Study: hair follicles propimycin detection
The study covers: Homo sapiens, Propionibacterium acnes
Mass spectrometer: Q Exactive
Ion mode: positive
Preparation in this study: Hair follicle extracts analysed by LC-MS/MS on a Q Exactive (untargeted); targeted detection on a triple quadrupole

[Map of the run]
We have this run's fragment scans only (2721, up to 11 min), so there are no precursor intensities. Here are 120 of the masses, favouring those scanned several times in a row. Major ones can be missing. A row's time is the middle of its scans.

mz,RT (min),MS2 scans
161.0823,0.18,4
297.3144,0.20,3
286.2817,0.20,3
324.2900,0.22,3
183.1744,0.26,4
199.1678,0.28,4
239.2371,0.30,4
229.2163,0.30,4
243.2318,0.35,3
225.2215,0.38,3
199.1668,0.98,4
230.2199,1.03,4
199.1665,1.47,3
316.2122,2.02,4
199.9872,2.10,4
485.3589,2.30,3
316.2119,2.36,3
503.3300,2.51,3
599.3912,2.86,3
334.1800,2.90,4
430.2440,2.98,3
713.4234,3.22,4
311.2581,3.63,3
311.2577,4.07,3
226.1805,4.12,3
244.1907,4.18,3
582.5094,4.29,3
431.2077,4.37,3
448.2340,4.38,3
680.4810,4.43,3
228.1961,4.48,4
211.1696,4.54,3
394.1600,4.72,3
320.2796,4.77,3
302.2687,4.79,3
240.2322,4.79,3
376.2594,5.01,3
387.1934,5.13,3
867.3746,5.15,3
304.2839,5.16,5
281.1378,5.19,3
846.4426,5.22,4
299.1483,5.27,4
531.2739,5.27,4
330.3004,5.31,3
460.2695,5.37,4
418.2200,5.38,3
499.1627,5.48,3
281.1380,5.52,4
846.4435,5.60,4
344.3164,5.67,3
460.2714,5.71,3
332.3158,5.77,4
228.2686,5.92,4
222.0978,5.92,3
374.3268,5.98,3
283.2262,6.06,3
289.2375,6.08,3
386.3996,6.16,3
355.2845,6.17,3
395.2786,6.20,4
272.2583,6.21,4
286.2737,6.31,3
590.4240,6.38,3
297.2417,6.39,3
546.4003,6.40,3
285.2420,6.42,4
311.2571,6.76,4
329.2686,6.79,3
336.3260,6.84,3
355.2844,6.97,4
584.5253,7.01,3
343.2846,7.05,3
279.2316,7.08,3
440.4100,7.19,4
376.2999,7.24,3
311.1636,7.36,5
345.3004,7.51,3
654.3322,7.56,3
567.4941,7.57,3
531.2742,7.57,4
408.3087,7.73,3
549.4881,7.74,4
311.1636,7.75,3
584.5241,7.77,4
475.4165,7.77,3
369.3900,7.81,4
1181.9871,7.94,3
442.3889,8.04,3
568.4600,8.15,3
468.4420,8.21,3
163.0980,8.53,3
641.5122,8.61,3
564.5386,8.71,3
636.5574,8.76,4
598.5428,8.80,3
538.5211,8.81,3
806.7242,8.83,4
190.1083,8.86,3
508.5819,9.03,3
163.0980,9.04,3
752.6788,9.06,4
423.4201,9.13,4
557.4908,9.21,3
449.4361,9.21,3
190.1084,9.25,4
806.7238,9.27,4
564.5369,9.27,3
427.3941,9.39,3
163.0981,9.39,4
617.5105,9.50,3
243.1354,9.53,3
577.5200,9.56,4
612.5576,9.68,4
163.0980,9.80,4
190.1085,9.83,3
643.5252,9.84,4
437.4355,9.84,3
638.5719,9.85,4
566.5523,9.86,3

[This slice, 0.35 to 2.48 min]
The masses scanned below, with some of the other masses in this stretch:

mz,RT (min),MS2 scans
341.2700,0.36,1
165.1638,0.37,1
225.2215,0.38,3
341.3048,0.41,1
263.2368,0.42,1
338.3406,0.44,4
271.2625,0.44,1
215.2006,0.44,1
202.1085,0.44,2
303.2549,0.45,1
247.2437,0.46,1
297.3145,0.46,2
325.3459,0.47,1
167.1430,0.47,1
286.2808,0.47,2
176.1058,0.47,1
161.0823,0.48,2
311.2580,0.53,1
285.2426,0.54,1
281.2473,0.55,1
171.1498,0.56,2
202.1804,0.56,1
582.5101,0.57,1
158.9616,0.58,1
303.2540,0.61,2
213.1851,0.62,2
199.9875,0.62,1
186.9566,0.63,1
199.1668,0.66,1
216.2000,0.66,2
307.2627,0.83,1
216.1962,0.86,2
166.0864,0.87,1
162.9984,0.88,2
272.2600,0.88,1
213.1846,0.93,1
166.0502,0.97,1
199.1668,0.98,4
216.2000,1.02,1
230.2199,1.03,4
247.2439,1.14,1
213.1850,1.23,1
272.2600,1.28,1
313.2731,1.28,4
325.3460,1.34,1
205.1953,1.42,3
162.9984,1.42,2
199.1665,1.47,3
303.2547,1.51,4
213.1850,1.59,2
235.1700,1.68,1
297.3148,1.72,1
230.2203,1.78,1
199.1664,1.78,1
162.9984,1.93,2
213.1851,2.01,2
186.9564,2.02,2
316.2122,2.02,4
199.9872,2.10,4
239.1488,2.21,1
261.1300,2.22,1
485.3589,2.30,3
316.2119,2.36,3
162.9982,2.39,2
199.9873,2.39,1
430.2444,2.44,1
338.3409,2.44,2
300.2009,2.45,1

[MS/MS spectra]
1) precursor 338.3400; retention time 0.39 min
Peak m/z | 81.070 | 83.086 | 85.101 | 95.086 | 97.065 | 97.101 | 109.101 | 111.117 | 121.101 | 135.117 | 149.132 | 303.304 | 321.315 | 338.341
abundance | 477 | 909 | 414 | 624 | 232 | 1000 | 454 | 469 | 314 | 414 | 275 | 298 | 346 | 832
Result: Ion C22H44NO+, likely [M+H]+ of C22H43NO; structure open.
Peaks: 338.341: C22H44NO+ precursor | 321.315: C22H41O+ (NH3 lost) | 303.304: C22H39+ (H2O + NH3 lost) | 111.117: C8H15+ | 109.101: C8H13+ | 97.101: C7H13+ | 97.065: C6H9O+ | 95.086: C7H11+ | 85.101: C6H13+ | 83.086: C6H11+ | 81.070: C6H9+

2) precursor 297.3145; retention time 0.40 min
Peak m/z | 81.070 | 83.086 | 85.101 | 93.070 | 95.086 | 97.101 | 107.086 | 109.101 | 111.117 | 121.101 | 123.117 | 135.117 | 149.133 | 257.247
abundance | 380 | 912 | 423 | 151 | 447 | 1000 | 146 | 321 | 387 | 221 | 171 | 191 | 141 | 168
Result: Ion formula probably C20H41O+.
Peaks: 111.117: C8H15+ | 109.101: C8H13+ | 97.101: C7H13+ | 95.086: C7H11+ | 85.101: C6H13+ | 83.086: C6H11+ | 81.070: C6H9+

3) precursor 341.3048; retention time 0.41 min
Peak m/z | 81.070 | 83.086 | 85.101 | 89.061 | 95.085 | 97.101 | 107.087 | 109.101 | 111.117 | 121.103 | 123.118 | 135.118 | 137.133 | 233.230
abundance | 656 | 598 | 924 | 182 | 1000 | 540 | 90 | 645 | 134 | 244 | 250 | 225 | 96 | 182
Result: Formula candidates: C21H41O3+ 0.78. Under C21H41O3+: assigned product ions: 137.133 C10H17+, 111.117 C8H15+, 109.101 C8H13+, 107.087 C8H11+, 97.101 C7H13+, 95.085 C7H11+, 85.101 C6H13+, 83.086 C6H11+, 81.070 C6H9+.

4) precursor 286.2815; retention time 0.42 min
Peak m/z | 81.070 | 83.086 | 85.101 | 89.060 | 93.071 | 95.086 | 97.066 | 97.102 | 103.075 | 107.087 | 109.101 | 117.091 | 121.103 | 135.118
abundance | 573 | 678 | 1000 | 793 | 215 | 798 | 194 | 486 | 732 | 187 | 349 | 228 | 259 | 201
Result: Fragments with one fitting formula: 85.101 C6H13+, 83.086 C6H11+, 81.070 C6H9+.

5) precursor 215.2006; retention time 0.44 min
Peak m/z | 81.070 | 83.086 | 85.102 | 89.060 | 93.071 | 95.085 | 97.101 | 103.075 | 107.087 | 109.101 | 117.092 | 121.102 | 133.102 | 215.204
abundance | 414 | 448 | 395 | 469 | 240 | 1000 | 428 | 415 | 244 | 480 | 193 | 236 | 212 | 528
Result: Formula candidates: C13H27O2+ 0.67. The first would be C13H26O2 as [M+H]+. Under C13H27O2+: fragments: 117.092 C6H13O2+, 109.101 C8H13+, 107.087 C8H11+, 103.075 C5H11O2+, 97.101 C7H13+, 95.085 C7H11+, 93.071 C7H9+, 85.102 C6H13+, 83.086 C6H11+, 81.070 C6H9+.

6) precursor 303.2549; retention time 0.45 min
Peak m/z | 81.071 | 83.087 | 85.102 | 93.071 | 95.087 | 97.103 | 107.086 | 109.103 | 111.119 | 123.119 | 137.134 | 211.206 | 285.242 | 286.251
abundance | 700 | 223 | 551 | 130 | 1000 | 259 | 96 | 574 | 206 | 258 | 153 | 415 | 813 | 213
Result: Unassigned.

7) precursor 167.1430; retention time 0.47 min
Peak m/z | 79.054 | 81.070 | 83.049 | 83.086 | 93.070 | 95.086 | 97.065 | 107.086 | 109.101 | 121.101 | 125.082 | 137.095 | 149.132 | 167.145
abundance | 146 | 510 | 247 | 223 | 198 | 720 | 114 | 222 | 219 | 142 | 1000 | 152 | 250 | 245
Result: Ion C11H19O+, likely [M+H]+ of C11H18O; structure open.
Peaks: 109.101: C8H13+ (C3H6O lost) | 107.086: C8H11+ (C3H8O lost) | 97.065: C6H9O+ (C5H10 lost) | 95.086: C7H11+ (C4H8O lost) | 93.070: C7H9+ (C4H10O lost) | 83.086: C6H11+ (C5H8O lost) | 83.049: C5H7O+ (C6H12 lost) | 81.070: C6H9+ (C5H10O lost) | 79.054: C6H7+ (C5H12O lost)

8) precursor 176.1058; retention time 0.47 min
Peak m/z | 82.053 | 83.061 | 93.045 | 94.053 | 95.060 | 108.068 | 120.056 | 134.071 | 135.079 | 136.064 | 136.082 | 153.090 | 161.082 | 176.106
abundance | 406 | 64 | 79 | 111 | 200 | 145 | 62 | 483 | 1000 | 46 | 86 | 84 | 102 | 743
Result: Fragments with one fitting formula: 134.071 C7H8N3+.

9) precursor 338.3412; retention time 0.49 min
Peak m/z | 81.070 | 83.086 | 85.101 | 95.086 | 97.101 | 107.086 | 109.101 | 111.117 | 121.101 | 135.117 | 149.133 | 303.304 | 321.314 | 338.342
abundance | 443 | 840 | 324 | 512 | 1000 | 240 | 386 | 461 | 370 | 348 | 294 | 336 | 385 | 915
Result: A weak lead: FA 22:1 amide, C22H43NO, [M+H]+.
Peaks: 338.342: C22H44NO+ precursor | 321.314: C22H41O+ (NH3 lost) | 303.304: C22H39+ (H2O + NH3 lost) | 111.117: C8H15+ | 109.101: C8H13+ | 107.086: C8H11+ | 97.101: C7H13+ | 95.086: C7H11+ | 85.101: C6H13+ | 83.086: C6H11+ | 81.070: C6H9+

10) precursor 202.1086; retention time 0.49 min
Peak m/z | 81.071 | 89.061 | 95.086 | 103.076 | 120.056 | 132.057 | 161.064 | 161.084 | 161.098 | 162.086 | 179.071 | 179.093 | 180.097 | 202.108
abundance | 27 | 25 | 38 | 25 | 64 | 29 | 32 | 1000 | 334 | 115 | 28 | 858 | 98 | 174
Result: Composition C10H12N5+; not identified further. A better scan would help confirm this. Some main peaks are unassigned, so the spectrum may be mixed.

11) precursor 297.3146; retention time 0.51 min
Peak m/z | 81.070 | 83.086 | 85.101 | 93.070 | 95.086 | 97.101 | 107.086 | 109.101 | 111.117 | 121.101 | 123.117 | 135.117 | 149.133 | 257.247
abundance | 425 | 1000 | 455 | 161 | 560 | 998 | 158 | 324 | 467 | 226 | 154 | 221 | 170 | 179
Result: Ion formula probably C20H41O+.
Peaks: 111.117: C8H15+ | 109.101: C8H13+ | 97.101: C7H13+ | 95.086: C7H11+ | 85.101: C6H13+ | 83.086: C6H11+ | 81.070: C6H9+

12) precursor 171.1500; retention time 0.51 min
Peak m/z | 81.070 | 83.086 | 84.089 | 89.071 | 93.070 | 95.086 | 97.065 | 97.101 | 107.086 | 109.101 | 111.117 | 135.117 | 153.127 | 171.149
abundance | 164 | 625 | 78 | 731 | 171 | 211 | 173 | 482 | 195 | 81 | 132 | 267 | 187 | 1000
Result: Ion C9H19N2O+, likely [M+H]+ of C9H18N2O; structure open.
Peaks: 171.149: C9H19N2O+ precursor | 111.117: C8H15+ (CH4N2O lost) | 109.101: C8H13+ (CH6N2O lost) | 107.086: C8H11+ | 97.101: C7H13+ (C2H6N2O lost) | 97.065: C6H9O+ (C3H10N2 lost) | 95.086: C7H11+ (C2H8N2O lost) | 93.070: C7H9+ | 89.071: C3H9N2O+ (C6H10 lost) | 83.086: C6H11+ (C3H8N2O lost) | 81.070: C6H9+ (C3H10N2O lost)

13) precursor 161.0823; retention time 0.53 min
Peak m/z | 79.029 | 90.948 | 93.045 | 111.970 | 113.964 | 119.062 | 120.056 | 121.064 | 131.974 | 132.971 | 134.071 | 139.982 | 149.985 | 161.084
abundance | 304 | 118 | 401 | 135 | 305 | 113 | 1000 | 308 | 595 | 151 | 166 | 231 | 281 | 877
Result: Mass differences fit HCN to 134.071. Fragments with one fitting formula: 134.071 C7H8N3+, 120.056 C6H6N3+, 93.045 C5H5N2+, 79.029 C4H3N2+.

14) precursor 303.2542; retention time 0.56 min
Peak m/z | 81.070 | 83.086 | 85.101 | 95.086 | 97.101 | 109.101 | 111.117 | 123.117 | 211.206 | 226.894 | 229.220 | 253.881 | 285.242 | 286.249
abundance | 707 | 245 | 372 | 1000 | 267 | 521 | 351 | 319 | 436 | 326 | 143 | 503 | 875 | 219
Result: Likely the lipid MG 14:0 (C17H34O4, [M+H]+).
Peaks: 285.242: C17H33O3+ (H2O lost) | 211.206: C14H27O+ (C3H8O3 lost) | 111.117: C8H15+ | 109.101: C8H13+ | 97.101: C7H13+ | 95.086: C7H11+ | 85.101: C6H13+ | 83.086: C6H11+ | 81.070: C6H9+

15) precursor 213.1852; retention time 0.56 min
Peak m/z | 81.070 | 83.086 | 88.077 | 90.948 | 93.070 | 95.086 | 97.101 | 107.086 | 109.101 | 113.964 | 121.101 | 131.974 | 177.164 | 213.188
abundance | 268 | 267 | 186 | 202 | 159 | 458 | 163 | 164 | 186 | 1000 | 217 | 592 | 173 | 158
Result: Ion C13H25O2+, likely [M+H]+ of C13H24O2; structure open. Some main peaks are unassigned, so the spectrum may be mixed.

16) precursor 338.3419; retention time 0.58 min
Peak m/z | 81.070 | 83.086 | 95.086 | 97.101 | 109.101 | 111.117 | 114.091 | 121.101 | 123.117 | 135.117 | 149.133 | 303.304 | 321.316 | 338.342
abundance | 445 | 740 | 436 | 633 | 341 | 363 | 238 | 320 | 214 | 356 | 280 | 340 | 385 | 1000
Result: Ion C22H44NO+, likely [M+H]+ of C22H43NO; structure open.
Peaks: 338.342: C22H44NO+ precursor | 321.316: C22H41O+ (NH3 lost) | 303.304: C22H39+ (H2O + NH3 lost) | 114.091: C6H12NO+ | 111.117: C8H15+ | 109.101: C8H13+ | 97.101: C7H13+ | 95.086: C7H11+ | 83.086: C6H11+ | 81.070: C6H9+

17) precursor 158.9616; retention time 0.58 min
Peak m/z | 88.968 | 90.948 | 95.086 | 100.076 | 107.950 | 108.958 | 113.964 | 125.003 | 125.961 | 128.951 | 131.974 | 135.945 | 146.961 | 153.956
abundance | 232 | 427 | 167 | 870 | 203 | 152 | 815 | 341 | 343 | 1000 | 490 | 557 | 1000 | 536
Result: Reads as salt cluster ion.

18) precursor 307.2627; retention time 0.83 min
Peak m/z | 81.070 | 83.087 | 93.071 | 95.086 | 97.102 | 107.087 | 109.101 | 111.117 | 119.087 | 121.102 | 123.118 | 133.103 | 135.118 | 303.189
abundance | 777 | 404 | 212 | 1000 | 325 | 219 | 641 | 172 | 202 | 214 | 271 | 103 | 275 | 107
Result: Ion C20H35O2+, likely [M+H]+ of C20H34O2; structure open.
Peaks: 111.117: C8H15+ | 109.101: C8H13+ | 97.102: C7H13+ | 95.086: C7H11+ | 93.071: C7H9+ | 83.087: C6H11+ | 81.070: C6H9+

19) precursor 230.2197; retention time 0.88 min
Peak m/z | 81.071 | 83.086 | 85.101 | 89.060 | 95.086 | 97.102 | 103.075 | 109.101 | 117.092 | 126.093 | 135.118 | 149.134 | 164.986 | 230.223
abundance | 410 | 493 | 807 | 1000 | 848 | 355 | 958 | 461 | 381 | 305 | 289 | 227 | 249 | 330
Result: No confident match or formula.

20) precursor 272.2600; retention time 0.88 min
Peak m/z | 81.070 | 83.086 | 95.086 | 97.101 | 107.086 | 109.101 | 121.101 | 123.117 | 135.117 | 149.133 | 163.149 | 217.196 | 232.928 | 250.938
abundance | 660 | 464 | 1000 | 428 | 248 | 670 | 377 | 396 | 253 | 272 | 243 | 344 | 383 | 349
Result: Fragments with one fitting formula: 97.101 C7H13+, 83.086 C6H11+.

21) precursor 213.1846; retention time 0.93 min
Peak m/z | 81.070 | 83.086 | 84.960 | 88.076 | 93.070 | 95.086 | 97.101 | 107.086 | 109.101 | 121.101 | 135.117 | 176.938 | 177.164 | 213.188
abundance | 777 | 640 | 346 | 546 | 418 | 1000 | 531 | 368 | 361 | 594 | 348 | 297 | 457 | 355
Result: Ion C13H25O2+, likely [M+H]+ of C13H24O2; structure open.
Peaks: 177.164: C13H21+ (2 H2O lost) | 109.101: C8H13+ | 107.086: C8H11+ | 97.101: C7H13+ | 95.086: C7H11+ | 93.070: C7H9+ | 83.086: C6H11+ | 81.070: C6H9+

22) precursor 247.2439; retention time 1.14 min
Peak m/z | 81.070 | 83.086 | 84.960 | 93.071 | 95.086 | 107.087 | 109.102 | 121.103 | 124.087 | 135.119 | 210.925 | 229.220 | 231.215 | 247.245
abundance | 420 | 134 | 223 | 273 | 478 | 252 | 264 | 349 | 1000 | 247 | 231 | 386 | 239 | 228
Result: Fragments with one fitting formula: 95.086 C7H11+, 93.071 C7H9+, 83.086 C6H11+, 81.070 C6H9+.

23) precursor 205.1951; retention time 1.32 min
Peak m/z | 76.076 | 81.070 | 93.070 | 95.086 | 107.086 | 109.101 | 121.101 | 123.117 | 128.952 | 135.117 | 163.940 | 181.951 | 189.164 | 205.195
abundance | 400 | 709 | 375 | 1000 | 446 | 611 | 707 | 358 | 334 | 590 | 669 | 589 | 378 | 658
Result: Composition C15H25+; not identified further.
Peaks: 205.195: C15H25+ precursor | 189.164: C14H21+ (CH4 lost) | 109.101: C8H13+ (C7H12 lost) | 107.086: C8H11+ (C7H14 lost) | 95.086: C7H11+ | 93.070: C7H9+ | 81.070: C6H9+

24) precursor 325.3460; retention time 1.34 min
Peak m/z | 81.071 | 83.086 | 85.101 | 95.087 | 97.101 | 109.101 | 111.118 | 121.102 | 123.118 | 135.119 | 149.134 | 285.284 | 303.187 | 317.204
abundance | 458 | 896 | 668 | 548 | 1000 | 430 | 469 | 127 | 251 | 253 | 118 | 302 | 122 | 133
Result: Formula candidates: C22H45O+ 0.58. The first would be C22H44O as [M+H]+. Under C22H45O+: fragments: 109.101 C8H13+, 97.101 C7H13+, 95.087 C7H11+, 85.101 C6H13+, 83.086 C6H11+, 81.071 C6H9+.

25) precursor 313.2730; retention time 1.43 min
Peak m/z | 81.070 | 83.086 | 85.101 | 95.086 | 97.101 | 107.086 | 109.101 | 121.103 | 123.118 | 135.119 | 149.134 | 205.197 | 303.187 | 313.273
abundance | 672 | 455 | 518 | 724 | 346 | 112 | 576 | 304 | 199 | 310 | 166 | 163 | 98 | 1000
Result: Composition C19H37O3+; not identified further.
Peaks: 313.273: C19H37O3+ precursor | 109.101: C8H13+ | 107.086: C8H11+ | 97.101: C7H13+ | 95.086: C7H11+ | 85.101: C6H13+ | 83.086: C6H11+ | 81.070: C6H9+

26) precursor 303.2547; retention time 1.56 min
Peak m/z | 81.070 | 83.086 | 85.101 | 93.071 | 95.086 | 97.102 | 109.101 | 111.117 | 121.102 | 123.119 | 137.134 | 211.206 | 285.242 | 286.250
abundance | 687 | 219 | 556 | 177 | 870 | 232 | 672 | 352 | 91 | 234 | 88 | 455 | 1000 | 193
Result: Likely the lipid MG 14:0 (C17H34O4, [M+H]+).
Peaks: 285.242: C17H33O3+ (H2O lost) | 211.206: C14H27O+ (C3H8O3 lost) | 111.117: C8H15+ | 109.101: C8H13+ | 97.102: C7H13+ | 95.086: C7H11+ | 93.071: C7H9+ | 85.101: C6H13+ | 83.086: C6H11+ | 81.070: C6H9+

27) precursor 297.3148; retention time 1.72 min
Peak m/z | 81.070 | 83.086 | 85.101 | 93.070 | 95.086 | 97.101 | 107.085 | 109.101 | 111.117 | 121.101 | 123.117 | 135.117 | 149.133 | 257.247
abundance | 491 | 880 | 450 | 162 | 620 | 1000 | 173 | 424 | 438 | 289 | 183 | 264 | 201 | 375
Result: Ion formula probably C20H41O+.
Peaks: 111.117: C8H15+ | 109.101: C8H13+ | 97.101: C7H13+ | 95.086: C7H11+ | 85.101: C6H13+ | 83.086: C6H11+ | 81.070: C6H9+

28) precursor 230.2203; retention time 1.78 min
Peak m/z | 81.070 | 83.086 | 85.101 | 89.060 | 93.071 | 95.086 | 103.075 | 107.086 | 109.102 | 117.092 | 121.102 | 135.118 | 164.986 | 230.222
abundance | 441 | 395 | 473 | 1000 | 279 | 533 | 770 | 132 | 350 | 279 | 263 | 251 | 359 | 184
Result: Ion C14H29O2+, likely [M+H]+ of C14H28O2; structure open. What was isolated is the M+1 isotope of that ion.

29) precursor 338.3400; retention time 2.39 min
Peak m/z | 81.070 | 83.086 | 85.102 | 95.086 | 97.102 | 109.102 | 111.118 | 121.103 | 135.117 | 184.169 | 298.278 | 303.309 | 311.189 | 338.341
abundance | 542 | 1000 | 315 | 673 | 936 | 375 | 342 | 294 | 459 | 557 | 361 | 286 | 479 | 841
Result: A weak lead: FA 22:1 amide, C22H43NO, [M+H]+. A better scan would help confirm this.
Peaks: 338.341: C22H44NO+ precursor | 184.169: C11H22NO+ | 95.086: C7H11+ | 85.102: C6H13+ | 83.086: C6H11+ | 81.070: C6H9+

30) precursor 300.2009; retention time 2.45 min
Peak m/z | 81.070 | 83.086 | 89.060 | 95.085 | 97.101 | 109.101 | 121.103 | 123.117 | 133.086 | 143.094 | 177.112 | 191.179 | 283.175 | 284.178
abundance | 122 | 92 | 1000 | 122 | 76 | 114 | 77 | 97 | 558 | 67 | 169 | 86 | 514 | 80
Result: [M+NH4]+ of C12H26O7, probably Hexaethylene glycol, OCCOCCOCCOCCOCCOCCO.
Peaks: 283.175: C12H27O7+ (NH3 lost) | 133.086: C6H13O3+ from *CCOCCOCCO | 109.101: C8H13+ | 97.101: C7H13+ | 95.085: C7H11+ | 89.060: C4H9O2+ from *CCOCCO | 83.086: C6H11+ | 81.070: C6H9+
Ranked candidates for C12H26O7 [M+NH4]+: 88% Hexaethylene glycol, OCCOCCOCCOCCOCCOCCO | 12% not listed

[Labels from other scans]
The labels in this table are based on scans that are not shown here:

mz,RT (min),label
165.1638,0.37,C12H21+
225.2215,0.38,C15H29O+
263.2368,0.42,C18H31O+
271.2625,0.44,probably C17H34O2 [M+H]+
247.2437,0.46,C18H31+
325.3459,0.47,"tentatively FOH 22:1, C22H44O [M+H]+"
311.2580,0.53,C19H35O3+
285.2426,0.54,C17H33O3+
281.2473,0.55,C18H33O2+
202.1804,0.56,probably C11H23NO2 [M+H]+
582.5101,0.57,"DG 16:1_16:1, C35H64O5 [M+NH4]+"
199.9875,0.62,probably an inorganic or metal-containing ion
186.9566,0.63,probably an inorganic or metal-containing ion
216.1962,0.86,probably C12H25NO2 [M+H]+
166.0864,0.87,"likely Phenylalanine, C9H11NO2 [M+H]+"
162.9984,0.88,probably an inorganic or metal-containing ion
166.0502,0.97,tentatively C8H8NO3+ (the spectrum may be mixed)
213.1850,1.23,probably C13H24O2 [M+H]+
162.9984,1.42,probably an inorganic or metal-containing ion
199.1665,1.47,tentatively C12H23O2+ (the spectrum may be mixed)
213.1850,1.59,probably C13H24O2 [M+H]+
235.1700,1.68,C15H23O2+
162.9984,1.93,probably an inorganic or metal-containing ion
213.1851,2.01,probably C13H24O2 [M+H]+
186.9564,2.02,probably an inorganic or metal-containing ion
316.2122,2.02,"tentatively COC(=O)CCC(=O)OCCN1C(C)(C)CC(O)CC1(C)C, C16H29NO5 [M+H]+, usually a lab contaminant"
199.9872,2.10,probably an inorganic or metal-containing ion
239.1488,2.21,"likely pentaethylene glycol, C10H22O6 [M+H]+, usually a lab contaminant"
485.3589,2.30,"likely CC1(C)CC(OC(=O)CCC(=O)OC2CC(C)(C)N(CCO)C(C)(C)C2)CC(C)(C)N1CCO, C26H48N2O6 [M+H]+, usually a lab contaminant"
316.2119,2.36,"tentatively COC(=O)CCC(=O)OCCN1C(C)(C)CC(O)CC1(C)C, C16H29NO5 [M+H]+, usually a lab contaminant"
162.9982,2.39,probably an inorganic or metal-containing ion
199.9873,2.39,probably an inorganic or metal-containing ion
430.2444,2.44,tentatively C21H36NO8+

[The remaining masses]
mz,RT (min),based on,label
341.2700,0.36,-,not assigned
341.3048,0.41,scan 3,not assigned
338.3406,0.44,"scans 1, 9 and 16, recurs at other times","tentatively FA 22:1 amide, C22H43NO [M+H]+, usually a lab contaminant (perhaps background, or a peak's tail)"
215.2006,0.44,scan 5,not assigned
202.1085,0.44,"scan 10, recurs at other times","probably C10H12N5+ (the spectrum may be mixed) (perhaps background, or a peak's tail)"
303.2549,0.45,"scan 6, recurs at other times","not assigned (perhaps background, or a peak's tail)"
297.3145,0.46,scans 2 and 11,tentatively C20H41O+
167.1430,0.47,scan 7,probably C11H18O [M+H]+
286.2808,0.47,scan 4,not assigned
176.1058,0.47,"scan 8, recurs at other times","not assigned (perhaps background, or a peak's tail)"
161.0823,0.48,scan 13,not assigned
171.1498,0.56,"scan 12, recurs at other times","probably C9H18N2O [M+H]+ (perhaps background, or a peak's tail)"
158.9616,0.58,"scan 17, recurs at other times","probably a salt cluster ion (perhaps background, or a peak's tail)"
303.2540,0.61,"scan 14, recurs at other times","likely MG 14:0, C17H34O4 [M+H]+ (perhaps background, or a peak's tail)"
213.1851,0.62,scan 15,probably C13H24O2 [M+H]+ (the spectrum may be mixed)
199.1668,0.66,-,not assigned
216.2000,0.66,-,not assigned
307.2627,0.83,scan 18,probably C20H34O2 [M+H]+
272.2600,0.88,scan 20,not assigned
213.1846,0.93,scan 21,probably C13H24O2 [M+H]+
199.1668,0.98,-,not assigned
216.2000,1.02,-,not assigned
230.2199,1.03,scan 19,not assigned
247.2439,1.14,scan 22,not assigned
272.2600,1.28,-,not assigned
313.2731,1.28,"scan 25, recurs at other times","C19H37O3+ (perhaps background, or a peak's tail)"
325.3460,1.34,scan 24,not assigned
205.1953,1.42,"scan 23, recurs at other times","C15H25+ (perhaps background, or a peak's tail)"
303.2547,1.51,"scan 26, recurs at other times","likely MG 14:0, C17H34O4 [M+H]+ (perhaps background, or a peak's tail)"
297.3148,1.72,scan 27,tentatively C20H41O+
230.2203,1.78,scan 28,perhaps an isotope peak of C14H29O2+
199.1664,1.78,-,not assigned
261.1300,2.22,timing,"probably [M+Na]+ of the molecule that gives 239.1488 (likely pentaethylene glycol), usually a lab contaminant"
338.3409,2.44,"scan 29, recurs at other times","tentatively FA 22:1 amide, C22H43NO [M+H]+, usually a lab contaminant (perhaps background, or a peak's tail)"
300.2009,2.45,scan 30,"likely Hexaethylene glycol, C12H26O7 [M+NH4]+, usually a lab contaminant"

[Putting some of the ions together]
- At 2.21 min, 2 masses probably come from one molecule, likely pentaethylene glycol (C10H22O6), usually a lab contaminant: 239.1488 [M+H]+ and 261.1300 [M+Na]+.